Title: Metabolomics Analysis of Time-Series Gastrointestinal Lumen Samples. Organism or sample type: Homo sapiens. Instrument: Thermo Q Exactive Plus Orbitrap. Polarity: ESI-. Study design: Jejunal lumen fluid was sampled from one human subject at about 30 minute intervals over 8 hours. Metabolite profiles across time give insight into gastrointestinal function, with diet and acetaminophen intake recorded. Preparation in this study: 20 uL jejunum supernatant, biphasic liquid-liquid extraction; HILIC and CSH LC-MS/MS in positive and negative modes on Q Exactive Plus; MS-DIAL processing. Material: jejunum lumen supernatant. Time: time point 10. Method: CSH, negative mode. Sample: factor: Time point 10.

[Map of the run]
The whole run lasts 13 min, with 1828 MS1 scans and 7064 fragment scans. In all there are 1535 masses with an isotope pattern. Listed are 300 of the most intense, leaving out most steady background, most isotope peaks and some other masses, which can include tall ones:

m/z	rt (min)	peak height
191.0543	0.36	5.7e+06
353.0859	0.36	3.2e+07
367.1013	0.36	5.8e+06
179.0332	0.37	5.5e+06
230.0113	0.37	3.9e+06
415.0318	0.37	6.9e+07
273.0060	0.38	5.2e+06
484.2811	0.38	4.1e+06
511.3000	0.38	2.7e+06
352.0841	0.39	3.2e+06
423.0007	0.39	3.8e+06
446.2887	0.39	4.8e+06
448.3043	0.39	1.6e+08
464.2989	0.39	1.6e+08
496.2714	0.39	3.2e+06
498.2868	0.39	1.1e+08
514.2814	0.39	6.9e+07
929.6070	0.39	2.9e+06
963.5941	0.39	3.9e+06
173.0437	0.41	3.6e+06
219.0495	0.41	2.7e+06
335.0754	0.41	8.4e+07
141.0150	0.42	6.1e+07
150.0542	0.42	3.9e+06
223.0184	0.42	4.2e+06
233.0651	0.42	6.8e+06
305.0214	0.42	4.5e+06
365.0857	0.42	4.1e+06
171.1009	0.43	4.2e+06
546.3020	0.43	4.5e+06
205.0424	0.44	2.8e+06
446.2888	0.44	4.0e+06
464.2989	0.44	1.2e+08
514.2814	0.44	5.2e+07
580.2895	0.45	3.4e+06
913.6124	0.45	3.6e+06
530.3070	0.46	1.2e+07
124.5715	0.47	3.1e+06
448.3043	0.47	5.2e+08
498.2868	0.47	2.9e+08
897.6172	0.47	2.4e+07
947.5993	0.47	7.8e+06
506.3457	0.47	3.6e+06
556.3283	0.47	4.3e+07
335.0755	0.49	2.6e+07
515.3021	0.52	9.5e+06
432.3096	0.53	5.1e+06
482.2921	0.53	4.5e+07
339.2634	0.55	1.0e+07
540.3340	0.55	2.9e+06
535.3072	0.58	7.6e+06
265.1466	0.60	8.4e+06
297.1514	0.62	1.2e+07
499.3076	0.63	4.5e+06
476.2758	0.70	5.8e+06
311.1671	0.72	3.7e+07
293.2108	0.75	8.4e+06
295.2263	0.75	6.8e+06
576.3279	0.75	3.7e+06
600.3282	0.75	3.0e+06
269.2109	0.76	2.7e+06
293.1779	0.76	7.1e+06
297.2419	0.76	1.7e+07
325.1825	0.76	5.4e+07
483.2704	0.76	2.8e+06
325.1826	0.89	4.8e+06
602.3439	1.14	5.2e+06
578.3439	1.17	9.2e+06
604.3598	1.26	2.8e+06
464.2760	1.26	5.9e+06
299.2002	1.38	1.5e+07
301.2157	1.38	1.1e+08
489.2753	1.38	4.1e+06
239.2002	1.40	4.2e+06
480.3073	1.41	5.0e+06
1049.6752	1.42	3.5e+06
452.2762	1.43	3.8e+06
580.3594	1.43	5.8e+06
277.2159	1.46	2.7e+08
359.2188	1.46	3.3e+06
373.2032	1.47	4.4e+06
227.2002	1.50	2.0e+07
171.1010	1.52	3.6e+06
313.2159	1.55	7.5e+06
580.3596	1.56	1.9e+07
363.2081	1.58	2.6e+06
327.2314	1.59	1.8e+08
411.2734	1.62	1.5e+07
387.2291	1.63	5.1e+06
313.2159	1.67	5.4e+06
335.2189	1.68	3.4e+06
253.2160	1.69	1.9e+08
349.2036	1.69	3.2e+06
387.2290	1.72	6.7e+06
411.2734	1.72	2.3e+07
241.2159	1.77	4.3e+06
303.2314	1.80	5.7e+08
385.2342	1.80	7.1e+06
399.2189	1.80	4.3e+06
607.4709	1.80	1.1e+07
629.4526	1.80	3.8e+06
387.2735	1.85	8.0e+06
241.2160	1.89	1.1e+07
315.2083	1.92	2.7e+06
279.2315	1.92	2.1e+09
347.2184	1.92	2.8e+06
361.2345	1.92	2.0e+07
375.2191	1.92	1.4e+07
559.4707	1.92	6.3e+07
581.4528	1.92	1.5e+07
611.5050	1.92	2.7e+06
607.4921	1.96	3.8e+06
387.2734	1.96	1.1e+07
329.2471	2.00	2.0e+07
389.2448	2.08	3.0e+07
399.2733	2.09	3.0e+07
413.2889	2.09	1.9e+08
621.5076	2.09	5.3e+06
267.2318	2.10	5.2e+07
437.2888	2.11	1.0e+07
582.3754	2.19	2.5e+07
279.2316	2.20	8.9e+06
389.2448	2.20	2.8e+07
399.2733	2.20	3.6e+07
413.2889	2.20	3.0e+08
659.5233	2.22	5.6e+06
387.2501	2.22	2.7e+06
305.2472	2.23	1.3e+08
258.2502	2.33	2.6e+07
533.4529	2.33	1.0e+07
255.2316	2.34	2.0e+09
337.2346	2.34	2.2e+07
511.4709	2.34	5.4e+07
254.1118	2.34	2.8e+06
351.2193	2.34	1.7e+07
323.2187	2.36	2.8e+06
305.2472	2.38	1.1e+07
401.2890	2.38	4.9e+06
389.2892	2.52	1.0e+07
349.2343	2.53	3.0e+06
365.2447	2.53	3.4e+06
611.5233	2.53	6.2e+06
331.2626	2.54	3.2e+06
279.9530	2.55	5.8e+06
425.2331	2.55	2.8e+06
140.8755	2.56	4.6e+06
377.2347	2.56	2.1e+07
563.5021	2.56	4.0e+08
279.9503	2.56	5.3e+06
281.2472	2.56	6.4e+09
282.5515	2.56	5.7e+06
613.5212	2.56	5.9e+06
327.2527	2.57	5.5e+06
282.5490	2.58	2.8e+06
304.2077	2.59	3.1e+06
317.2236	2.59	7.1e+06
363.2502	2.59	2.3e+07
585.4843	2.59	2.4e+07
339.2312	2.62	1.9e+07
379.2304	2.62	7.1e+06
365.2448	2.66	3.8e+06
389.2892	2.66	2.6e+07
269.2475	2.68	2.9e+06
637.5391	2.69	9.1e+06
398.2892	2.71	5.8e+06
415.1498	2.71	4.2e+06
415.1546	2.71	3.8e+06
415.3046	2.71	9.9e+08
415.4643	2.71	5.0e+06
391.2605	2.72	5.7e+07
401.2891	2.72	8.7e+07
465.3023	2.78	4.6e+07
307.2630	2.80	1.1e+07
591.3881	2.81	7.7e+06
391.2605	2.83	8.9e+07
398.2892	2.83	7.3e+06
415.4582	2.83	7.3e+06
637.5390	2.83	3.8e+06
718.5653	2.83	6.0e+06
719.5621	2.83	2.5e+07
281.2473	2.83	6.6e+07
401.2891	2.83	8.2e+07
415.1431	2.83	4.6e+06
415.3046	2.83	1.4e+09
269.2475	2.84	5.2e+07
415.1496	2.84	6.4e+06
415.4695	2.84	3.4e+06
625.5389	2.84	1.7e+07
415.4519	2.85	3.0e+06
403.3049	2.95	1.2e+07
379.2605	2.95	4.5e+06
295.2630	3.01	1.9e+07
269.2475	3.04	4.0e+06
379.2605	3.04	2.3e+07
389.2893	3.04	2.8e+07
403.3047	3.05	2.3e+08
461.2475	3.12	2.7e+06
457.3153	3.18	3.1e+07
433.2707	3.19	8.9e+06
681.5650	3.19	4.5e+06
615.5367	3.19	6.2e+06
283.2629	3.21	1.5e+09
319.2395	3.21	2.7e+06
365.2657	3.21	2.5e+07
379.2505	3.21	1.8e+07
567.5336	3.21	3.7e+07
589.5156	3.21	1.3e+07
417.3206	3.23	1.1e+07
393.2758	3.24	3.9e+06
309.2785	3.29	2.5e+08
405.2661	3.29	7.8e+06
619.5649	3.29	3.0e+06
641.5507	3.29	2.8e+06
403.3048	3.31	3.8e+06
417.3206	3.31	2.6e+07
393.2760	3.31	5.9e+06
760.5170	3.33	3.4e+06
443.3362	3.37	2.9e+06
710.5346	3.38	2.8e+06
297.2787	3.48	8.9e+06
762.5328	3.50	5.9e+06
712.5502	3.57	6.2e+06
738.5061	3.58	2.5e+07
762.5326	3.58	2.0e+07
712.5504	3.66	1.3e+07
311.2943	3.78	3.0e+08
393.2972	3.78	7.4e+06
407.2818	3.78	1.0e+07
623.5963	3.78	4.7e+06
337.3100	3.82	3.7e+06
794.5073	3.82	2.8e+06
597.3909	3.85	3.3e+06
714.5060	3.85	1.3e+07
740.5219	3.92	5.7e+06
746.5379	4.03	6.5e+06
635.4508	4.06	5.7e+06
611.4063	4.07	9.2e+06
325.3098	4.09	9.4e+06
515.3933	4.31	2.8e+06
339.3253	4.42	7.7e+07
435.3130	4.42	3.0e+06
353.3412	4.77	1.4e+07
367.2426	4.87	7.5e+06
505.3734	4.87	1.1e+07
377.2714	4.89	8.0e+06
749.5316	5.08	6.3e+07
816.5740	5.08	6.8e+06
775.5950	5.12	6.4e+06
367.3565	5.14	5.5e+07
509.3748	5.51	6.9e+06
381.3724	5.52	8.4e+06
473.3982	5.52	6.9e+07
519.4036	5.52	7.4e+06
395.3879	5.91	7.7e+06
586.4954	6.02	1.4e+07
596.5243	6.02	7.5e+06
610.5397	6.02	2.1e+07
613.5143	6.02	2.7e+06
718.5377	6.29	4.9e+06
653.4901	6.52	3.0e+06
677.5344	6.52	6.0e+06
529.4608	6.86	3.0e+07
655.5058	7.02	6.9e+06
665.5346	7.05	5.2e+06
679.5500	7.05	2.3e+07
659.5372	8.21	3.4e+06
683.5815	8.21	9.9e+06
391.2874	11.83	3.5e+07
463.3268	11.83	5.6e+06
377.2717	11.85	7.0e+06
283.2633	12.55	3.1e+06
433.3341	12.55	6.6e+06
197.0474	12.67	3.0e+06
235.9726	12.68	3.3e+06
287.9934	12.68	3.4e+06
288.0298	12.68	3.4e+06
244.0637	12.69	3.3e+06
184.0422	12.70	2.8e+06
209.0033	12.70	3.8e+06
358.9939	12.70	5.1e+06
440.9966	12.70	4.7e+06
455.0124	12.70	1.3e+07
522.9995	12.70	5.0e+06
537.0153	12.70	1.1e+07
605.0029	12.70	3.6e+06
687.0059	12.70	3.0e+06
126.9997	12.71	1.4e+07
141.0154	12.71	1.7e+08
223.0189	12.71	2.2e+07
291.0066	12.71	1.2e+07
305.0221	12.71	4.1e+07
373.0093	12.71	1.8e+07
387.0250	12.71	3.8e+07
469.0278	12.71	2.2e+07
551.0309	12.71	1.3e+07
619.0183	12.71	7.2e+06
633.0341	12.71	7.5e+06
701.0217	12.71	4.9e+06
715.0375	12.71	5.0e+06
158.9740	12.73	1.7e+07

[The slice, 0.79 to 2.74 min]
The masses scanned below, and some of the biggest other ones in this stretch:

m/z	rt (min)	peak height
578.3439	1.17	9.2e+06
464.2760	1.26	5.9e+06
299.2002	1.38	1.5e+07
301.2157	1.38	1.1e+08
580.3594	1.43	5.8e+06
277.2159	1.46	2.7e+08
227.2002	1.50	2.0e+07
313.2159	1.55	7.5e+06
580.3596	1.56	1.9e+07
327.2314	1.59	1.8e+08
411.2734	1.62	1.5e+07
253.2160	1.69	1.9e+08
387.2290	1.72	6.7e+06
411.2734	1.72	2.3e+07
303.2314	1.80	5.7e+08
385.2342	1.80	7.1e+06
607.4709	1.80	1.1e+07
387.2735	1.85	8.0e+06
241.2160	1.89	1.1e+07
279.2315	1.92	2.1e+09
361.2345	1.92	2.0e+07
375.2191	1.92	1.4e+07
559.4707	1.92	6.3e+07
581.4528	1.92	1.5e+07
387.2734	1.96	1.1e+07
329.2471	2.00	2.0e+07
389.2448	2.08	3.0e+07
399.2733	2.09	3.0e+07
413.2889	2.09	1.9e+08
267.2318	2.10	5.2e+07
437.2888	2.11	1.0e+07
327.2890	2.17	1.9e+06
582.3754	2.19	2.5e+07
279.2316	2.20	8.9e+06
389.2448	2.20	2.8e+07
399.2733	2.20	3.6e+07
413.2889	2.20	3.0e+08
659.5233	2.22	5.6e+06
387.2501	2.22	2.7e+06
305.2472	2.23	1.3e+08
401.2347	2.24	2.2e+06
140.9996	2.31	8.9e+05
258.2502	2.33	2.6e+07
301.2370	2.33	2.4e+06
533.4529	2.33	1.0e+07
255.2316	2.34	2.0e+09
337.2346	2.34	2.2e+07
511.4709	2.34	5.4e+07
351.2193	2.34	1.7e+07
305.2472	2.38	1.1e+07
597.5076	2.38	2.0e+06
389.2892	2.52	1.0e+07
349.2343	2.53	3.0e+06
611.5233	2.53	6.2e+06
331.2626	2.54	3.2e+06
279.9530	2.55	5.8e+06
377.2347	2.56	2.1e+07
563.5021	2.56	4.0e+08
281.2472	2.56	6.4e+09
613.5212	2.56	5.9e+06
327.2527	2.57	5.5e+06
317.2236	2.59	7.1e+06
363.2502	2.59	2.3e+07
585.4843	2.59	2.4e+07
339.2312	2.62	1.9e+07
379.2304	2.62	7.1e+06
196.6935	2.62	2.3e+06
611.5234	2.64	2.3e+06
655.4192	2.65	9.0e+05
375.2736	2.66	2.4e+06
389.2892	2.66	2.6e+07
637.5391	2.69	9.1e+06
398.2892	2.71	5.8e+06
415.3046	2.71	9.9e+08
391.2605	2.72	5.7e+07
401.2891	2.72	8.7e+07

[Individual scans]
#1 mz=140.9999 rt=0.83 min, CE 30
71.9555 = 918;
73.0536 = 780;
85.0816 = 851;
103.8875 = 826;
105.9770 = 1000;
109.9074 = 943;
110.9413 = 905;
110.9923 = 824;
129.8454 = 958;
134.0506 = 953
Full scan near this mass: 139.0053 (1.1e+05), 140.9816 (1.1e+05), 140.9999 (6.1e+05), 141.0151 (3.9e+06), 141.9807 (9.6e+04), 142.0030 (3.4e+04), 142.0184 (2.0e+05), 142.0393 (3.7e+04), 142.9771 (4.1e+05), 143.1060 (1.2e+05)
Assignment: Likely inorganic or metal-containing ion. (p = 0.65) The spectrum may be mixed.

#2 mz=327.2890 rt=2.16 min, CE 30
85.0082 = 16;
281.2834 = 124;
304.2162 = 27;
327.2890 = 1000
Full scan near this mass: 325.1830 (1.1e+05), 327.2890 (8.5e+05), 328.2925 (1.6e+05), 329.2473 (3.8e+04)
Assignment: The ion is C20H39O3-. (p = 0.99).
Peak formulas, by exact mass: 281.2834: C19H37O-; 327.2890: C20H39O3- (precursor)

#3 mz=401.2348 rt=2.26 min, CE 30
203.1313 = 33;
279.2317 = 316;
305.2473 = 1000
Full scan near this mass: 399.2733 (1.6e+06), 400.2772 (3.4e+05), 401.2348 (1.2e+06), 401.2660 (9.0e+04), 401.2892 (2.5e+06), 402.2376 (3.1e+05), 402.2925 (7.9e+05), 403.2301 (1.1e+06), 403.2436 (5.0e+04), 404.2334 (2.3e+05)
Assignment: Tentative formulas, best first: C21H37O5S-, score 0.14. The spectrum may be mixed.

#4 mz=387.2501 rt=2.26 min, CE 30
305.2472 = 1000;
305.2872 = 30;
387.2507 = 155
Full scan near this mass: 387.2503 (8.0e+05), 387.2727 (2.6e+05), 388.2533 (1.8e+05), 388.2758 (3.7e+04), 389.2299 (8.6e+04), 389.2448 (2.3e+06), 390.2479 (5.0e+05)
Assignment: Ion formula probably C24H35O4-. (p = 0.71).
Peak formulas, by exact mass: 305.2472: C20H33O2-; 387.2507: C24H35O4- (precursor)

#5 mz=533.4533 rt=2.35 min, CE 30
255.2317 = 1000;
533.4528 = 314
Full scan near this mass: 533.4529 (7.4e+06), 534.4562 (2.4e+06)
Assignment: The ion is C32H62NaO4-. Another ion of the same compound would help confirm this. (p = 0.94).
Peak formulas, by exact mass: 255.2317: C16H31O2-; 533.4528: C32H62NaO4- (precursor)

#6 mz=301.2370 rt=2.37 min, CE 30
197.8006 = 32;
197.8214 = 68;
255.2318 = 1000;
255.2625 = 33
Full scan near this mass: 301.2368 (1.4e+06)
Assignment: The ion is C17H33O4-. (p = 0.99). Class: Fatty Acyls.
Peak formulas, by exact mass: 255.2318: C16H31O2-

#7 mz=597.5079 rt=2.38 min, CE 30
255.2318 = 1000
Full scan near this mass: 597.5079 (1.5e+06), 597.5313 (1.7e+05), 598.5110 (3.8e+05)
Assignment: Ion formula probably C36H69O6-. A better scan would help confirm this. (p = 0.81).
Peak formulas, by exact mass: 255.2318: C16H31O2-

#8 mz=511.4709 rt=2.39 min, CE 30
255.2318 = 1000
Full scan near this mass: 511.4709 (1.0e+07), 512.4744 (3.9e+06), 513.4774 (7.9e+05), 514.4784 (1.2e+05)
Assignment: Comes out with scan 6, and together they fit one molecule, C16H32O2, as [M+HCOO]- there and [2M-H]- here. So this ion is probably C32H63O4-.
Peak formulas, by exact mass: 255.2318: C16H31O2-

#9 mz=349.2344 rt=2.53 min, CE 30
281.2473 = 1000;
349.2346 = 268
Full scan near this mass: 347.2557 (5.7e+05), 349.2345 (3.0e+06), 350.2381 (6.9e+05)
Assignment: C19H34NaO4-; most likely C19H36O4 as [M+Na-2H]-. No structure assigned. Another ion of the same compound would help confirm this. (p = 0.71).
Peak formulas, by exact mass: 281.2473: C18H33O2-; 349.2346: C19H34NaO4- (precursor)

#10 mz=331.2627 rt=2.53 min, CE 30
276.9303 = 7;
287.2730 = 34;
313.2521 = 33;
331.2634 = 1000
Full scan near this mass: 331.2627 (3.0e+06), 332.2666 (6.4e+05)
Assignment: C22H35O2-; most likely C22H36O2 as [M-H]-. No structure assigned. (p = 0.90). Class: Fatty Acyls. A better scan would help confirm this.
Peak formulas, by exact mass: 287.2730: C21H35-; 313.2521: C22H33O-; 331.2634: C22H35O2- (precursor)

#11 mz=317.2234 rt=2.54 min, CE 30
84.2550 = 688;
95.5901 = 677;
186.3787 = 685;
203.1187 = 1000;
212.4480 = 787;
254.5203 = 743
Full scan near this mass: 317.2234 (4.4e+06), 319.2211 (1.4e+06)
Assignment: Ion formula probably C18H34ClO2-. Another ion of the same compound would help confirm this. Some main peaks are unassigned, so the spectrum may be mixed.

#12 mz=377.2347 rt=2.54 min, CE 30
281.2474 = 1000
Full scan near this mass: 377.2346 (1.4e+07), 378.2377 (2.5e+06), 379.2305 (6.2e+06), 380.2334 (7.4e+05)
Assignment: Ion formula probably C19H37O5S-. A better scan would help confirm this. (p = 0.77).
Peak formulas, by exact mass: 281.2474: C18H33O2-
Chance of each structure for C19H38O5S [M-H]-: 1-methoxy-1-oxooctadecane-2-sulfonic acid, CCCCCCCCCCCCCCCCC(C(=O)OC)S(=O)(=O)O: 0.15; 18-methoxy-18-oxooctadecane-9-sulfonic acid, CCCCCCCCC(CCCCCCCCC(=O)OC)S(=O)(=O)O: 0.04; not listed: 0.81

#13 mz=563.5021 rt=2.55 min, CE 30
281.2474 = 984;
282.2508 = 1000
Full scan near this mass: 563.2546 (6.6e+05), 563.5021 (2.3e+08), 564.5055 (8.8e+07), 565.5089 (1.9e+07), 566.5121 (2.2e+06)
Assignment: The ion is C36H67O4-. Some main peaks are unassigned, so the spectrum may be mixed.

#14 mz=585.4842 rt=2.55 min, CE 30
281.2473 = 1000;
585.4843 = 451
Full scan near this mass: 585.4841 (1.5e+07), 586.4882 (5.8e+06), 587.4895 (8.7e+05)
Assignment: [M+Na-2H]- of C36H68O4; probably FAHFA 36:1, CCCCCCCCC=CCCCCCCCC(=O)OC(CCCCCCCCC)CCCCCCCC(=O)O or a near isomer. (p = 0.80). Class: Fatty Acyls. Another ion of the same compound would help confirm this.
Peak formulas, by exact mass: 281.2473: C18H33O2-; 585.4843: C36H66NaO4- (precursor)

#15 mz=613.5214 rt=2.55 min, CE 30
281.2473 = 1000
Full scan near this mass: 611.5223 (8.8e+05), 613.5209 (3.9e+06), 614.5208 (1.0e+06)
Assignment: Ion formula probably C37H71O6-.

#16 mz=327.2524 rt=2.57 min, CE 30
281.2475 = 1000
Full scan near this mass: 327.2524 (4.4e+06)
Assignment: The ion is C19H35O4-. A better scan would help confirm this. (p = 0.98).
Peak formulas, by exact mass: 281.2475: C18H33O2-

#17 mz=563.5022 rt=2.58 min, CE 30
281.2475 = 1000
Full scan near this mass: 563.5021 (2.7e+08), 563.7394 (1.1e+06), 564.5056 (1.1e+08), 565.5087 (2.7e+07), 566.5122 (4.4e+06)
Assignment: Appears at about the same time as scan 16, and together they fit one molecule, C18H34O2, as [M+HCOO]- there and [2M-H]- here. The ion is then C36H67O4-.
Peak formulas, by exact mass: 281.2475: C18H33O2-

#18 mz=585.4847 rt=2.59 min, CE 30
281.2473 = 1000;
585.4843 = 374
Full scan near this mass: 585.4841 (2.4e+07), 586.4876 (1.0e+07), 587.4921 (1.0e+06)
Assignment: Appears at about the same time as scan 16, and the two masses fit one molecule, C18H34O2, as [M+HCOO]- there and [2M+Na-2H]- here. Going by this scan only: [M+Na-2H]- of C36H68O4; probably FAHFA 36:1, CCCCCCCCC=CCCCCCCCC(=O)OC(CCCCCCCCC)CCCCCCCC(=O)O or a near isomer. Another ion of the same compound would help confirm this. (p = 0.73).
Peak formulas, by exact mass: 281.2473: C18H33O2-; 585.4843: C36H66NaO4- (precursor)

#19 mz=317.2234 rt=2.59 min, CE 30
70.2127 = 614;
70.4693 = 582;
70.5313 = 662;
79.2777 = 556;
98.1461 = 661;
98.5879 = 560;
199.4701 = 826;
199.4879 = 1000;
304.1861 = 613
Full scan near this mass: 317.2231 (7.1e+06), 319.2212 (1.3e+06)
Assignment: Ion formula probably C18H34ClO2-. Another ion of the same compound would help confirm this. Some main peaks are unassigned, so the spectrum may be mixed.

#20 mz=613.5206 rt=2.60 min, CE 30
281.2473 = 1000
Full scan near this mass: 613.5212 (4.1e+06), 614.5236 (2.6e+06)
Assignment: Ion formula probably C37H71O6-. What was isolated is the M+2 isotope of that ion. (p = 0.56)

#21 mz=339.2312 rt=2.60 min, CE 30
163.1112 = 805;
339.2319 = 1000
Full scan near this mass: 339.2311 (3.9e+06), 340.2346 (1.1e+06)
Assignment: Tentatively 2,2`-Methylenebis(6-tert-butyl-p-cresol), Cc1cc(Cc2cc(C)cc(C(C)(C)C)c2O)c(O)c(C(C)(C)C)c1 or a related isomer (C23H32O2, [M-H]-). (p = 0.54). Class: Benzene and substituted derivatives. A better scan would help confirm this.
Peak formulas, by exact mass: 163.1112: C11H15O-; 339.2319: C23H31O2- (precursor)
Chance of each structure for C23H32O2 [M-H]-: 2,2`-Methylenebis(6-tert-butyl-p-cresol), Cc1cc(Cc2cc(C)cc(C(C)(C)C)c2O)c(O)c(C(C)(C)C)c1: 0.37; not listed: 0.63

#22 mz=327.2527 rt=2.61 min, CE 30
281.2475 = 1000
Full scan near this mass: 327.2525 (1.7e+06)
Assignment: The ion is C19H35O4-. (p = 1.00).
Peak formulas, by exact mass: 281.2475: C18H33O2-

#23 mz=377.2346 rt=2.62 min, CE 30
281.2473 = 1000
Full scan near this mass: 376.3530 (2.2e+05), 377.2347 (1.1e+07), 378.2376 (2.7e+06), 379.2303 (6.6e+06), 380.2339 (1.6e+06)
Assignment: Ion formula probably C19H37O5S-. A better scan would help confirm this. (p = 0.77).
Peak formulas, by exact mass: 281.2473: C18H33O2-
Chance of each structure for C19H38O5S [M-H]-: 1-methoxy-1-oxooctadecane-2-sulfonic acid, CCCCCCCCCCCCCCCCC(C(=O)OC)S(=O)(=O)O: 0.15; 18-methoxy-18-oxooctadecane-9-sulfonic acid, CCCCCCCCC(CCCCCCCCC(=O)OC)S(=O)(=O)O: 0.04; not listed: 0.81

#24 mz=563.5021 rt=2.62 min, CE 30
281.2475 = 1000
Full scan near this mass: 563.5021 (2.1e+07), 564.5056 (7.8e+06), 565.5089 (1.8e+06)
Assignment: Elutes with scan 16, and together they fit one molecule, C18H34O2, as [M+HCOO]- there and [2M-H]- here. So this ion is probably C36H67O4-.
Peak formulas, by exact mass: 281.2475: C18H33O2-

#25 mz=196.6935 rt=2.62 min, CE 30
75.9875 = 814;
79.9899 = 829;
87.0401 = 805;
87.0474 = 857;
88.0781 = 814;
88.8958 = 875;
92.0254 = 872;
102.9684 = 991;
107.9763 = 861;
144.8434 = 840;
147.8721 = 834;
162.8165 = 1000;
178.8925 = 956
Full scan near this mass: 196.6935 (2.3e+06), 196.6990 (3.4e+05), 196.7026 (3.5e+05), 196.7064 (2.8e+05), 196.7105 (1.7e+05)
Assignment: Likely inorganic or metal-containing ion. (p = 0.65)

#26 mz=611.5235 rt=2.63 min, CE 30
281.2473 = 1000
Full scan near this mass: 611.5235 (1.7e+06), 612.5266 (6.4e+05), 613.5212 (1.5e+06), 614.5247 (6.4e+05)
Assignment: Ion formula probably C37H71O6-.
Peak formulas, by exact mass: 281.2473: C18H33O2-

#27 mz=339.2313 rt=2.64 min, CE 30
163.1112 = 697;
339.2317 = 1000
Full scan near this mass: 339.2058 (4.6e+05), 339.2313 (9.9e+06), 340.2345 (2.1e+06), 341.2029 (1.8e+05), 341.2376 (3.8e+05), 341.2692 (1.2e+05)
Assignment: [M-H]- of C23H32O2; best candidate, uncertain: 2,2`-Methylenebis(6-tert-butyl-p-cresol), Cc1cc(Cc2cc(C)cc(C(C)(C)C)c2O)c(O)c(C(C)(C)C)c1. (p = 0.51). Class: Benzene and substituted derivatives.
Peak formulas, by exact mass: 163.1112: C11H15O-; 339.2317: C23H31O2- (precursor)
Chance of each structure for C23H32O2 [M-H]-: 2,2`-Methylenebis(6-tert-butyl-p-cresol), Cc1cc(Cc2cc(C)cc(C(C)(C)C)c2O)c(O)c(C(C)(C)C)c1: 0.51; Cc1cc(O)c(C(C)(C)C)cc1Cc1cc(C(C)(C)C)c(O)cc1C: 0.03; not listed: 0.46

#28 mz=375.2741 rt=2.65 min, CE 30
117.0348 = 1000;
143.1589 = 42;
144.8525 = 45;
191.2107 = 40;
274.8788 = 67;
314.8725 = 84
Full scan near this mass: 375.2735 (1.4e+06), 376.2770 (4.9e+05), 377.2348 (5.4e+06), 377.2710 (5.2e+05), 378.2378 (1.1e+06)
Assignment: Ion formula probably C20H39O6-. A better scan would help confirm this. (p = 0.77).
Peak formulas, by exact mass: 117.0348: C8H5O-

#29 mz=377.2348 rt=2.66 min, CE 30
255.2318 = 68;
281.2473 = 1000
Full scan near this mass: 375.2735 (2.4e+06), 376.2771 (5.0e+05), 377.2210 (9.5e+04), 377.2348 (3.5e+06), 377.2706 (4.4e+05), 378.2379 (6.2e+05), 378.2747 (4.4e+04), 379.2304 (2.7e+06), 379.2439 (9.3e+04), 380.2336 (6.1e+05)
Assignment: Ion formula probably C19H37O5S-. A better scan would help confirm this. (p = 0.77).
Peak formulas, by exact mass: 255.2318: C16H31O2-; 281.2473: C18H33O2-
Chance of each structure for C19H38O5S [M-H]-: 1-methoxy-1-oxooctadecane-2-sulfonic acid, CCCCCCCCCCCCCCCCC(C(=O)OC)S(=O)(=O)O: 0.15; 18-methoxy-18-oxooctadecane-9-sulfonic acid, CCCCCCCCC(CCCCCCCCC(=O)OC)S(=O)(=O)O: 0.04; not listed: 0.81

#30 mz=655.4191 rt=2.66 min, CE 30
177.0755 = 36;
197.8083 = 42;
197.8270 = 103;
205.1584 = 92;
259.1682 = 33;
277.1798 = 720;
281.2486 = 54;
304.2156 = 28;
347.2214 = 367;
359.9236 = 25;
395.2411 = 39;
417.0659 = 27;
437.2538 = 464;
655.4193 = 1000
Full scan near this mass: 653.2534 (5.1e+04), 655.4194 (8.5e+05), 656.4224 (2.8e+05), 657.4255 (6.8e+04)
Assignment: [M-H]- of C39H60O8; best candidate, uncertain: CC(C)(C)c1cc(CCC(=O)OCC(CO)(CO)COC(=O)CCc2cc(C(C)(C)C)c(O)c(C(C)(C)C)c2)cc(C(C)(C)C)c1O. (p = 0.63). Class: Benzene and substituted derivatives.
Peak formulas, by exact mass: 177.0755: C7H13O5-; 205.1584: C14H21O-; 259.1682: C17H23O2-; 277.1798: C17H25O3-; 347.2214: C21H31O4-; 395.2411: C22H35O6-; 437.2538: C24H37O7-; 655.4193: C39H59O8- (precursor)
Chance of each structure for C39H60O8 [M-H]-: CC(C)(C)c1cc(CCC(=O)OCC(CO)(CO)COC(=O)CCc2cc(C(C)(C)C)c(O)c(C(C)(C)C)c2)cc(C(C)(C)C)c1O: 0.63; not listed: 0.37

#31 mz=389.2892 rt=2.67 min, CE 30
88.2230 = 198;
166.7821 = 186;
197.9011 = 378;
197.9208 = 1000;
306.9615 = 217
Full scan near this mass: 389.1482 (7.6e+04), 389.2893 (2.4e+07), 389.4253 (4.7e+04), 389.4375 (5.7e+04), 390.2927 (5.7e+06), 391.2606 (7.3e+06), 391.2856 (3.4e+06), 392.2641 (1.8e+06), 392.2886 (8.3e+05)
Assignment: Appears at about the same time as scan 28, and together they fit one molecule, C19H38O4, as [M+HCOO]- there and [M+CH3COO]- here. That would make the ion C21H41O6-.

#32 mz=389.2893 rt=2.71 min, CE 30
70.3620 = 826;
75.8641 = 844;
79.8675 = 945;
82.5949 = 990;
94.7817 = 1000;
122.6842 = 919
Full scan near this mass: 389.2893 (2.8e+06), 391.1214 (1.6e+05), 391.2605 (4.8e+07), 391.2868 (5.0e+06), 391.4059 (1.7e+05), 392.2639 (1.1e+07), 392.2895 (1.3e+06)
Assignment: Comes out with scan 28, and the two masses fit one molecule, C19H38O4, as [M+HCOO]- there and [M+CH3COO]- here. That would make the ion C21H41O6-.

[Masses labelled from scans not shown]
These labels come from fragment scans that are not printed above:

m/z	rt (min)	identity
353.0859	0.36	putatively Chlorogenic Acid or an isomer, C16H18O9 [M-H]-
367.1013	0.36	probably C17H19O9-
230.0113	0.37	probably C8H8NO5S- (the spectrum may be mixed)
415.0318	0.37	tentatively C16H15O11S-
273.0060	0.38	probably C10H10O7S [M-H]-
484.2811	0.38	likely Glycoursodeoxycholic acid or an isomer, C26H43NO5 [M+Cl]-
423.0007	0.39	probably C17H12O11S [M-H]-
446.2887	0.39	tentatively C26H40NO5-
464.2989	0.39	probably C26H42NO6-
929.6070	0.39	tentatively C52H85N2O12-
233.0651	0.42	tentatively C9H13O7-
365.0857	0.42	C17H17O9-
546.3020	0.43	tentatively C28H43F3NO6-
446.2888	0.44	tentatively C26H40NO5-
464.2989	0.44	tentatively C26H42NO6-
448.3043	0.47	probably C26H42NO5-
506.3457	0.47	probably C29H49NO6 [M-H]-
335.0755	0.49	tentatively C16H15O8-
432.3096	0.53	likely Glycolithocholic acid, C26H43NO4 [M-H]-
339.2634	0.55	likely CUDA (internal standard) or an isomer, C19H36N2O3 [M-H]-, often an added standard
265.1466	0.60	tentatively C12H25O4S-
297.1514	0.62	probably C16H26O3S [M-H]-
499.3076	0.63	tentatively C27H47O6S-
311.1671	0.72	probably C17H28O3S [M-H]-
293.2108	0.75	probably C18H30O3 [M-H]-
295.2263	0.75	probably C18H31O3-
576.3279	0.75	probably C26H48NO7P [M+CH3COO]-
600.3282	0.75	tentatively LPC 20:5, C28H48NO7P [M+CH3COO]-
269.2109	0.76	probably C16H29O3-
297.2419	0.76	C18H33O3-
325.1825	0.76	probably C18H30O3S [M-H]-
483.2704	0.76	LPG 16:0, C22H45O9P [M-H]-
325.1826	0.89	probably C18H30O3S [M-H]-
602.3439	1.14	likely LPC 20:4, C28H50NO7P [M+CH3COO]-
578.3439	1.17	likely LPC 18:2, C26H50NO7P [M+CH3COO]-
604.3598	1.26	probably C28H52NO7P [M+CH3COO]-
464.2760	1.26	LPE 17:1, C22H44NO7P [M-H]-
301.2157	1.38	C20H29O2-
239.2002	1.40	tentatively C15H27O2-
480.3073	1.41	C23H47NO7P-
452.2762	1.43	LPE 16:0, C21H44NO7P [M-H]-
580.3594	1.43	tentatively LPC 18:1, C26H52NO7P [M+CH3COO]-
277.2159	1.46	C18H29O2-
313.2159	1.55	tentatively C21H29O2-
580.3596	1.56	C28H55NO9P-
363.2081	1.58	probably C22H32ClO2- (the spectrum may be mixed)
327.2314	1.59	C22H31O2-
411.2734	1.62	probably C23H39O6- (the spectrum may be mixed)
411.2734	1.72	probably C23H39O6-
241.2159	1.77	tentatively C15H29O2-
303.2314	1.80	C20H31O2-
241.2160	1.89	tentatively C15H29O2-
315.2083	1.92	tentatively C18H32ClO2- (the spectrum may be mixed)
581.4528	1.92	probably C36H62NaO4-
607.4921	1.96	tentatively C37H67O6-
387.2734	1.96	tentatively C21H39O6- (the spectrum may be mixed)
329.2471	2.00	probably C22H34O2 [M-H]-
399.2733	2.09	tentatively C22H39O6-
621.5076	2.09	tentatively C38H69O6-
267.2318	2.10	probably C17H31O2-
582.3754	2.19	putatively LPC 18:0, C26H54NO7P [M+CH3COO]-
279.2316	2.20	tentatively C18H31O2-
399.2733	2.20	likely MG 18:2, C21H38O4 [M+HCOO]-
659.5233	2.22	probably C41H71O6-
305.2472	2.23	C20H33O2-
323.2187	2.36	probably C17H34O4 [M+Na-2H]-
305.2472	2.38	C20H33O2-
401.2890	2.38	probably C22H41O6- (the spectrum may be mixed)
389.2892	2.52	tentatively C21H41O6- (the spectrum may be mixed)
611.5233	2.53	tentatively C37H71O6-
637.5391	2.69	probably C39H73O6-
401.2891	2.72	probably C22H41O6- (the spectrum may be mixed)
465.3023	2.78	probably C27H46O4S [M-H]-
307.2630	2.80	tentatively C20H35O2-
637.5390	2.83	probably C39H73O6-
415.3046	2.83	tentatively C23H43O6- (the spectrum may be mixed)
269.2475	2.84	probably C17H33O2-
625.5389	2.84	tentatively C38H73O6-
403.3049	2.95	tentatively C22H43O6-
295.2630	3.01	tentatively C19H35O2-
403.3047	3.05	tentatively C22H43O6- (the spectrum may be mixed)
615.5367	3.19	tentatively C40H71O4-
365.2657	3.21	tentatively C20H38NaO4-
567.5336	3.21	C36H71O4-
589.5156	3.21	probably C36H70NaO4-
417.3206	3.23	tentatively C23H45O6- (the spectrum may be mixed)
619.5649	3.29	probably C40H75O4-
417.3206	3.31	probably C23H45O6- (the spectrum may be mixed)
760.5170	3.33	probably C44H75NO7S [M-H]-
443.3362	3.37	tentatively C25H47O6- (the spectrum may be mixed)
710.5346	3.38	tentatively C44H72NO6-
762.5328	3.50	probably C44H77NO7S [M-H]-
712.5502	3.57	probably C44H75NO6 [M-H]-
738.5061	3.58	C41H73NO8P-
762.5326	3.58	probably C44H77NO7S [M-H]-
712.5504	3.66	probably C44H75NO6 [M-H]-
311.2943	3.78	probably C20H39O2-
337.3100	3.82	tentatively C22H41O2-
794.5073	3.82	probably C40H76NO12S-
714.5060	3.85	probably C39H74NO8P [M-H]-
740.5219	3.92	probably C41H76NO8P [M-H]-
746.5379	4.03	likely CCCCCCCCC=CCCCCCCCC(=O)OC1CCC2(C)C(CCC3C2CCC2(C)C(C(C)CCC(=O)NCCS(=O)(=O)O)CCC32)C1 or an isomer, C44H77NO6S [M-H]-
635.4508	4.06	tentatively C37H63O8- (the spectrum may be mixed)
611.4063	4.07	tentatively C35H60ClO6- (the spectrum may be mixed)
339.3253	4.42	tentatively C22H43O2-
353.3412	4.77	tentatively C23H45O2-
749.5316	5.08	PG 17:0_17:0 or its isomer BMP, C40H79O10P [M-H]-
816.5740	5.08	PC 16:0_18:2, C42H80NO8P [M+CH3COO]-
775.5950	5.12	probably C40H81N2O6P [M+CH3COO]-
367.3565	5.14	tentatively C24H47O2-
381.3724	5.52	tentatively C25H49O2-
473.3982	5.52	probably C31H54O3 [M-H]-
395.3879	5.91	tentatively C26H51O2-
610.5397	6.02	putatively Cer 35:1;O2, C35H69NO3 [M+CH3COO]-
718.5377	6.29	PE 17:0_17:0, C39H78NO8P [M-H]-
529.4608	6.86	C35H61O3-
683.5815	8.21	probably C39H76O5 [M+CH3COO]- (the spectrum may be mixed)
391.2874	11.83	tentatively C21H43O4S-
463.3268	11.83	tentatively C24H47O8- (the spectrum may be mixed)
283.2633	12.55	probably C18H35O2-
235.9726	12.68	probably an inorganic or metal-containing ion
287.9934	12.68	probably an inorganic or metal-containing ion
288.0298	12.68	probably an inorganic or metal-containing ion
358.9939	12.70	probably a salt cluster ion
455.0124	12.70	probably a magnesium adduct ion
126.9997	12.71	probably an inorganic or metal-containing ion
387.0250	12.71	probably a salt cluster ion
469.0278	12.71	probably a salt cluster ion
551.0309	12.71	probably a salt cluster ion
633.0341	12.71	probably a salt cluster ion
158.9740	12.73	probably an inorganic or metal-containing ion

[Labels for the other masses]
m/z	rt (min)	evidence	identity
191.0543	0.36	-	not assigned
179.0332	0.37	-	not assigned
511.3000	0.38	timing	probably [M+NO3]- of the molecule that gives 484.2811 (likely Glycoursodeoxycholic acid or an isomer)
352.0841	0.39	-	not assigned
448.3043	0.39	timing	probably [M-H]- of the molecule that gives 484.2811 (likely Glycoursodeoxycholic acid or an isomer)
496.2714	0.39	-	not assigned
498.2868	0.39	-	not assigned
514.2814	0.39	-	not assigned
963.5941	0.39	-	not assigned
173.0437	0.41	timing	probably [M-H]- of the molecule that gives 233.0651 (tentatively C7H10O5)
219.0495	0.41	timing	probably [M+HCOO]- of the molecule that gives 233.0651 (tentatively C7H10O5)
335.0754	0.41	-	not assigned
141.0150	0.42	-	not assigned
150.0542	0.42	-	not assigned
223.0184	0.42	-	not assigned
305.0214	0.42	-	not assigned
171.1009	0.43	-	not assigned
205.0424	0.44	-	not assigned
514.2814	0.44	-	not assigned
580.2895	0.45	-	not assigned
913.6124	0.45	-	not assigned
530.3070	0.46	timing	probably [M-H+CH3COONa]- of the molecule that gives 448.3043 (C26H43NO5)
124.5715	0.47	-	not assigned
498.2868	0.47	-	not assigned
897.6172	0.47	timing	probably [2M-H]- of the molecule that gives 448.3043 (C26H43NO5)
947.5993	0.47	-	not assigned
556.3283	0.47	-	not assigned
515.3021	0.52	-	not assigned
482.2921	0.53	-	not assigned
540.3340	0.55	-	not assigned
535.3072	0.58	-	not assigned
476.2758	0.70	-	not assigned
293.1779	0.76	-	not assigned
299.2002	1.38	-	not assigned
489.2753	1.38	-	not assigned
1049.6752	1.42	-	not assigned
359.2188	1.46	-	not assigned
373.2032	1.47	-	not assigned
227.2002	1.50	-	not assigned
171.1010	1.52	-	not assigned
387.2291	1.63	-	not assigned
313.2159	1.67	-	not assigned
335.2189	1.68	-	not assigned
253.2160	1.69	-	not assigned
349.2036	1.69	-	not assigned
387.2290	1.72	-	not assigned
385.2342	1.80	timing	probably [M-H+CH3COONa]- of the molecule that gives 303.2314 (C20H32O2)
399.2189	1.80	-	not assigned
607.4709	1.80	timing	probably [2M-H]- of the molecule that gives 303.2314 (C20H32O2)
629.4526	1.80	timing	probably [2M+Na-2H]- of the molecule that gives 303.2314 (C20H32O2)
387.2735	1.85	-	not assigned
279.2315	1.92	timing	probably [M-H]- of the molecule that gives 315.2083 (tentatively C18H32O2)
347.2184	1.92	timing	probably [M-H+HCOONa]- of the molecule that gives 315.2083 (tentatively C18H32O2)
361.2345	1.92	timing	probably [M-H+CH3COONa]- of the molecule that gives 315.2083 (tentatively C18H32O2)
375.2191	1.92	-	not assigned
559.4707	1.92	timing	probably [2M-H]- of the molecule that gives 315.2083 (tentatively C18H32O2)
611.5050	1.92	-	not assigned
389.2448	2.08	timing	probably [M+Cl]- of the molecule that gives 399.2733 (tentatively C21H38O4)
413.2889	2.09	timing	probably [M+CH3COO]- of the molecule that gives 399.2733 (tentatively C21H38O4)
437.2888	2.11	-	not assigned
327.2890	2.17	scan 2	C20H39O3-
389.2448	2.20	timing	probably [M+Cl]- of the molecule that gives 399.2733 (likely MG 18:2)
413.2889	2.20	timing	probably [M+CH3COO]- of the molecule that gives 399.2733 (likely MG 18:2)
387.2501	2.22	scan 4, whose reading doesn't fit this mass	not assigned
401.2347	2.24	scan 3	not assigned
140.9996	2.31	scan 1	probably an inorganic or metal-containing ion
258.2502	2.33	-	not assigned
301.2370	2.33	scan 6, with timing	probably [M-H]- of the molecule that gives 323.2187 (C17H34O4)
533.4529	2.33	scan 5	probably C32H62NaO4-
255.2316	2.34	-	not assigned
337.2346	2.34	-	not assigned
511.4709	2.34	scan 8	C32H63O4-
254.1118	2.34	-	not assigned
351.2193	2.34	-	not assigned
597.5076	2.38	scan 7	tentatively C36H69O6-
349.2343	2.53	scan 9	probably C19H36O4 [M+Na-2H]-
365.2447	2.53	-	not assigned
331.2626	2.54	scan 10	probably C22H36O2 [M-H]-
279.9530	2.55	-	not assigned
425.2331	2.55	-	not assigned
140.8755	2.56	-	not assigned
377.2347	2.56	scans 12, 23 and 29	tentatively C19H37O5S-
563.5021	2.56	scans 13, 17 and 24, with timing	probably [2M-H]- of the molecule that gives 327.2527 (C18H34O2)
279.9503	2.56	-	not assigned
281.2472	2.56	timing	probably [M-H]- of the molecule that gives 317.2236 (tentatively C18H34O2)
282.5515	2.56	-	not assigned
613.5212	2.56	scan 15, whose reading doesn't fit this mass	not assigned
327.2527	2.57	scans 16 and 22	probably C19H35O4-, which with 563.5021 fits [M+HCOO]- of C18H34O2
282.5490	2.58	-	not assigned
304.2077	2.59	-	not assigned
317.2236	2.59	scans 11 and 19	tentatively C18H34ClO2- (the spectrum may be mixed), which with 281.2472 and 363.2502 fits [M+Cl]- of C18H34O2
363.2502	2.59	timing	probably [M-H+CH3COONa]- of the molecule that gives 317.2236 (tentatively C18H34O2)
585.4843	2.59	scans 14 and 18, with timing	likely FAHFA 36:1 or an isomer, C36H68O4 [M+Na-2H]-, though it may just be [2M+Na-2H]- of the molecule that gives 327.2527 (C18H34O2)
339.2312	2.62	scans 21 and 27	tentatively 2,2`-Methylenebis(6-tert-butyl-p-cresol) or an isomer, C23H32O2 [M-H]-, usually a lab contaminant
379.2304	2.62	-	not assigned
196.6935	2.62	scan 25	probably an inorganic or metal-containing ion
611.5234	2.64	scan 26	tentatively C37H71O6-
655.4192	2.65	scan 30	tentatively CC(C)(C)c1cc(CCC(=O)OCC(CO)(CO)COC(=O)CCc2cc(C(C)(C)C)c(O)c(C(C)(C)C)c2)cc(C(C)(C)C)c1O, C39H60O8 [M-H]-, usually a lab contaminant
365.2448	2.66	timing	probably [M+Cl]- of the molecule that gives 389.2892 (tentatively C19H38O4)
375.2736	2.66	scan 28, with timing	probably [M+HCOO]- of the molecule that gives 389.2892 (tentatively C19H38O4)
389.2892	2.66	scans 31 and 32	tentatively C21H41O6- (the spectrum may be mixed), which with 375.2736 and 365.2448 fits [M+CH3COO]- of C19H38O4
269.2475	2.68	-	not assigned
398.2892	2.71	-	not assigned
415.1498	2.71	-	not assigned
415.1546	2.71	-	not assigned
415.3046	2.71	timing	probably [M+CH3COO]- of the molecule that gives 401.2891 (C21H40O4)
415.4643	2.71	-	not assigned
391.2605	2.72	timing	probably [M+Cl]- of the molecule that gives 401.2891 (C21H40O4)
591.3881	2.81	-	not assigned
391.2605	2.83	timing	probably [M+Cl]- of the molecule that gives 415.3046 (tentatively C21H40O4)
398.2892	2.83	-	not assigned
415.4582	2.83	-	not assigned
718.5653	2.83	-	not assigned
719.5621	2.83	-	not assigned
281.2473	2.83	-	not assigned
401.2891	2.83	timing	probably [M+HCOO]- of the molecule that gives 415.3046 (tentatively C21H40O4)
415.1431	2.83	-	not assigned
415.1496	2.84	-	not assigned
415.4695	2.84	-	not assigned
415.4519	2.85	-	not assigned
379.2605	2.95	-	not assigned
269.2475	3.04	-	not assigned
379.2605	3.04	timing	probably [M+Cl]- of the molecule that gives 403.3047 (tentatively C20H40O4)
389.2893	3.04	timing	probably [M+HCOO]- of the molecule that gives 403.3047 (tentatively C20H40O4)
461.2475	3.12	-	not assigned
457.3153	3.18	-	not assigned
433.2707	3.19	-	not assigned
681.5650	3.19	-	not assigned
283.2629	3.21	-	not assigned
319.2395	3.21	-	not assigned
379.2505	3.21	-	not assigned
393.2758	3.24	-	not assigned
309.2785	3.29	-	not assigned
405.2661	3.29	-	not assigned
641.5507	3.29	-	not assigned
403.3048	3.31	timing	probably [M+HCOO]- of the molecule that gives 417.3206 (C21H42O4)
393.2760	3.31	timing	probably [M+Cl]- of the molecule that gives 417.3206 (C21H42O4)
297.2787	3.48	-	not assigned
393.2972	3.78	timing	probably [M-H+CH3COONa]- of the molecule that gives 311.2943 (C20H40O2)
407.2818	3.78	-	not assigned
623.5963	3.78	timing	probably [2M-H]- of the molecule that gives 311.2943 (C20H40O2)
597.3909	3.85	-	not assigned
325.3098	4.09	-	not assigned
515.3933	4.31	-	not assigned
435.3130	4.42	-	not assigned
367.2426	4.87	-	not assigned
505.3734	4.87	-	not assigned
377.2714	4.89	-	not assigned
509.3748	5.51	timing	probably [M+Cl]- of the molecule that gives 473.3982 (C31H54O3)
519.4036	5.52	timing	probably [M+HCOO]- of the molecule that gives 473.3982 (C31H54O3)
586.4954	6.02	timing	probably [M+Cl]- of the molecule that gives 610.5397 (putatively Cer 35:1;O2)
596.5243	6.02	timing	probably [M+HCOO]- of the molecule that gives 610.5397 (putatively Cer 35:1;O2)
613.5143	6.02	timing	probably [M+NO3]- of the molecule that gives 610.5397 (putatively Cer 35:1;O2)
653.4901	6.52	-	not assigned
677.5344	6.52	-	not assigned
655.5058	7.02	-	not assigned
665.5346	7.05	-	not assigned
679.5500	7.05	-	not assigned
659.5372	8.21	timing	probably [M+Cl]- of the molecule that gives 683.5815 (C39H76O5)
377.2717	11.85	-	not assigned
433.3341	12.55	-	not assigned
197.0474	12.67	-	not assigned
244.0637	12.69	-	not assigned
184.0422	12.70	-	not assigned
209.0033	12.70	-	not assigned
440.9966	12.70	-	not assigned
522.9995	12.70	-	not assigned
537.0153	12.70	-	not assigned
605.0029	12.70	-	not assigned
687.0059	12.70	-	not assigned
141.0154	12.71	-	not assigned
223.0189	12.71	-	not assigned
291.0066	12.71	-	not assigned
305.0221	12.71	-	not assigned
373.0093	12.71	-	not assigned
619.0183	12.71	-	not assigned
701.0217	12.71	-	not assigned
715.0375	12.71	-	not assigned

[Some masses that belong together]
- At 0.38 min, 3 masses probably come from one molecule, likely Glycoursodeoxycholic acid or an isomer (C26H43NO5): 484.2811 [M+Cl]-, 448.3043 [M-H]- and 511.3000 [M+NO3]-.
- At 0.42 min, 3 masses probably come from one molecule, C7H10O5: 233.0651 [M+CH3COO]-, 173.0437 [M-H]- and 219.0495 [M+HCOO]-.
- At 0.47 min, 3 masses probably come from one molecule, C26H43NO5: 448.3043 [M-H]-, 530.3070 [M-H+CH3COONa]- and 897.6172 [2M-H]-.
- At 1.80 min, 4 masses probably come from one molecule, C20H32O2: 303.2314 [M-H]-, 385.2342 [M-H+CH3COONa]-, 607.4709 [2M-H]- and 629.4526 [2M+Na-2H]-.
- At 1.92 min, 5 masses probably come from one molecule, C18H32O2: 315.2083 [M+Cl]-, 279.2315 [M-H]-, 347.2184 [M-H+HCOONa]-, 361.2345 [M-H+CH3COONa]- and 559.4707 [2M-H]-.
- At 2.09 min, 3 masses probably come from one molecule, C21H38O4: 399.2733 [M+HCOO]-, 413.2889 [M+CH3COO]- and 389.2448 [M+Cl]-.
- At 2.20 min, 3 masses probably come from one molecule, likely MG 18:2 (C21H38O4): 399.2733 [M+HCOO]-, 413.2889 [M+CH3COO]- and 389.2448 [M+Cl]-.
- At 2.36 min, 2 masses probably come from one molecule, C17H34O4: 323.2187 [M+Na-2H]- and 301.2370 [M-H]-.
- At 2.57 min, 2 masses probably come from one molecule, C18H34O2: 327.2527 [M+HCOO]- and 563.5021 [2M-H]-.
- At 2.59 min, 3 masses probably come from one molecule, C18H34O2: 317.2236 [M+Cl]-, 281.2472 [M-H]- and 363.2502 [M-H+CH3COONa]-.
- At 2.66 min, 3 masses probably come from one molecule, C19H38O4: 389.2892 [M+CH3COO]-, 375.2736 [M+HCOO]- and 365.2448 [M+Cl]-.
- At 2.72 min, 3 masses probably come from one molecule, C21H40O4: 401.2891 [M+HCOO]-, 415.3046 [M+CH3COO]- and 391.2605 [M+Cl]-.
- At 2.83 min, 3 masses probably come from one molecule, C21H40O4: 415.3046 [M+CH3COO]-, 401.2891 [M+HCOO]- and 391.2605 [M+Cl]-.
- At 3.05 min, 3 masses probably come from one molecule, C20H40O4: 403.3047 [M+CH3COO]-, 389.2893 [M+HCOO]- and 379.2605 [M+Cl]-.
- At 3.31 min, 3 masses probably come from one molecule, C21H42O4: 417.3206 [M+CH3COO]-, 403.3048 [M+HCOO]- and 393.2760 [M+Cl]-.
- At 3.78 min, 3 masses probably come from one molecule, C20H40O2: 311.2943 [M-H]-, 393.2972 [M-H+CH3COONa]- and 623.5963 [2M-H]-.
- At 5.52 min, 3 masses probably come from one molecule, C31H54O3: 473.3982 [M-H]-, 519.4036 [M+HCOO]- and 509.3748 [M+Cl]-.
- At 6.02 min, 4 masses probably come from one molecule, putatively Cer 35:1;O2 (C35H69NO3): 610.5397 [M+CH3COO]-, 596.5243 [M+HCOO]-, 586.4954 [M+Cl]- and 613.5143 [M+NO3]-.
- At 8.21 min, 2 masses probably come from one molecule, C39H76O5: 683.5815 [M+CH3COO]- and 659.5372 [M+Cl]-.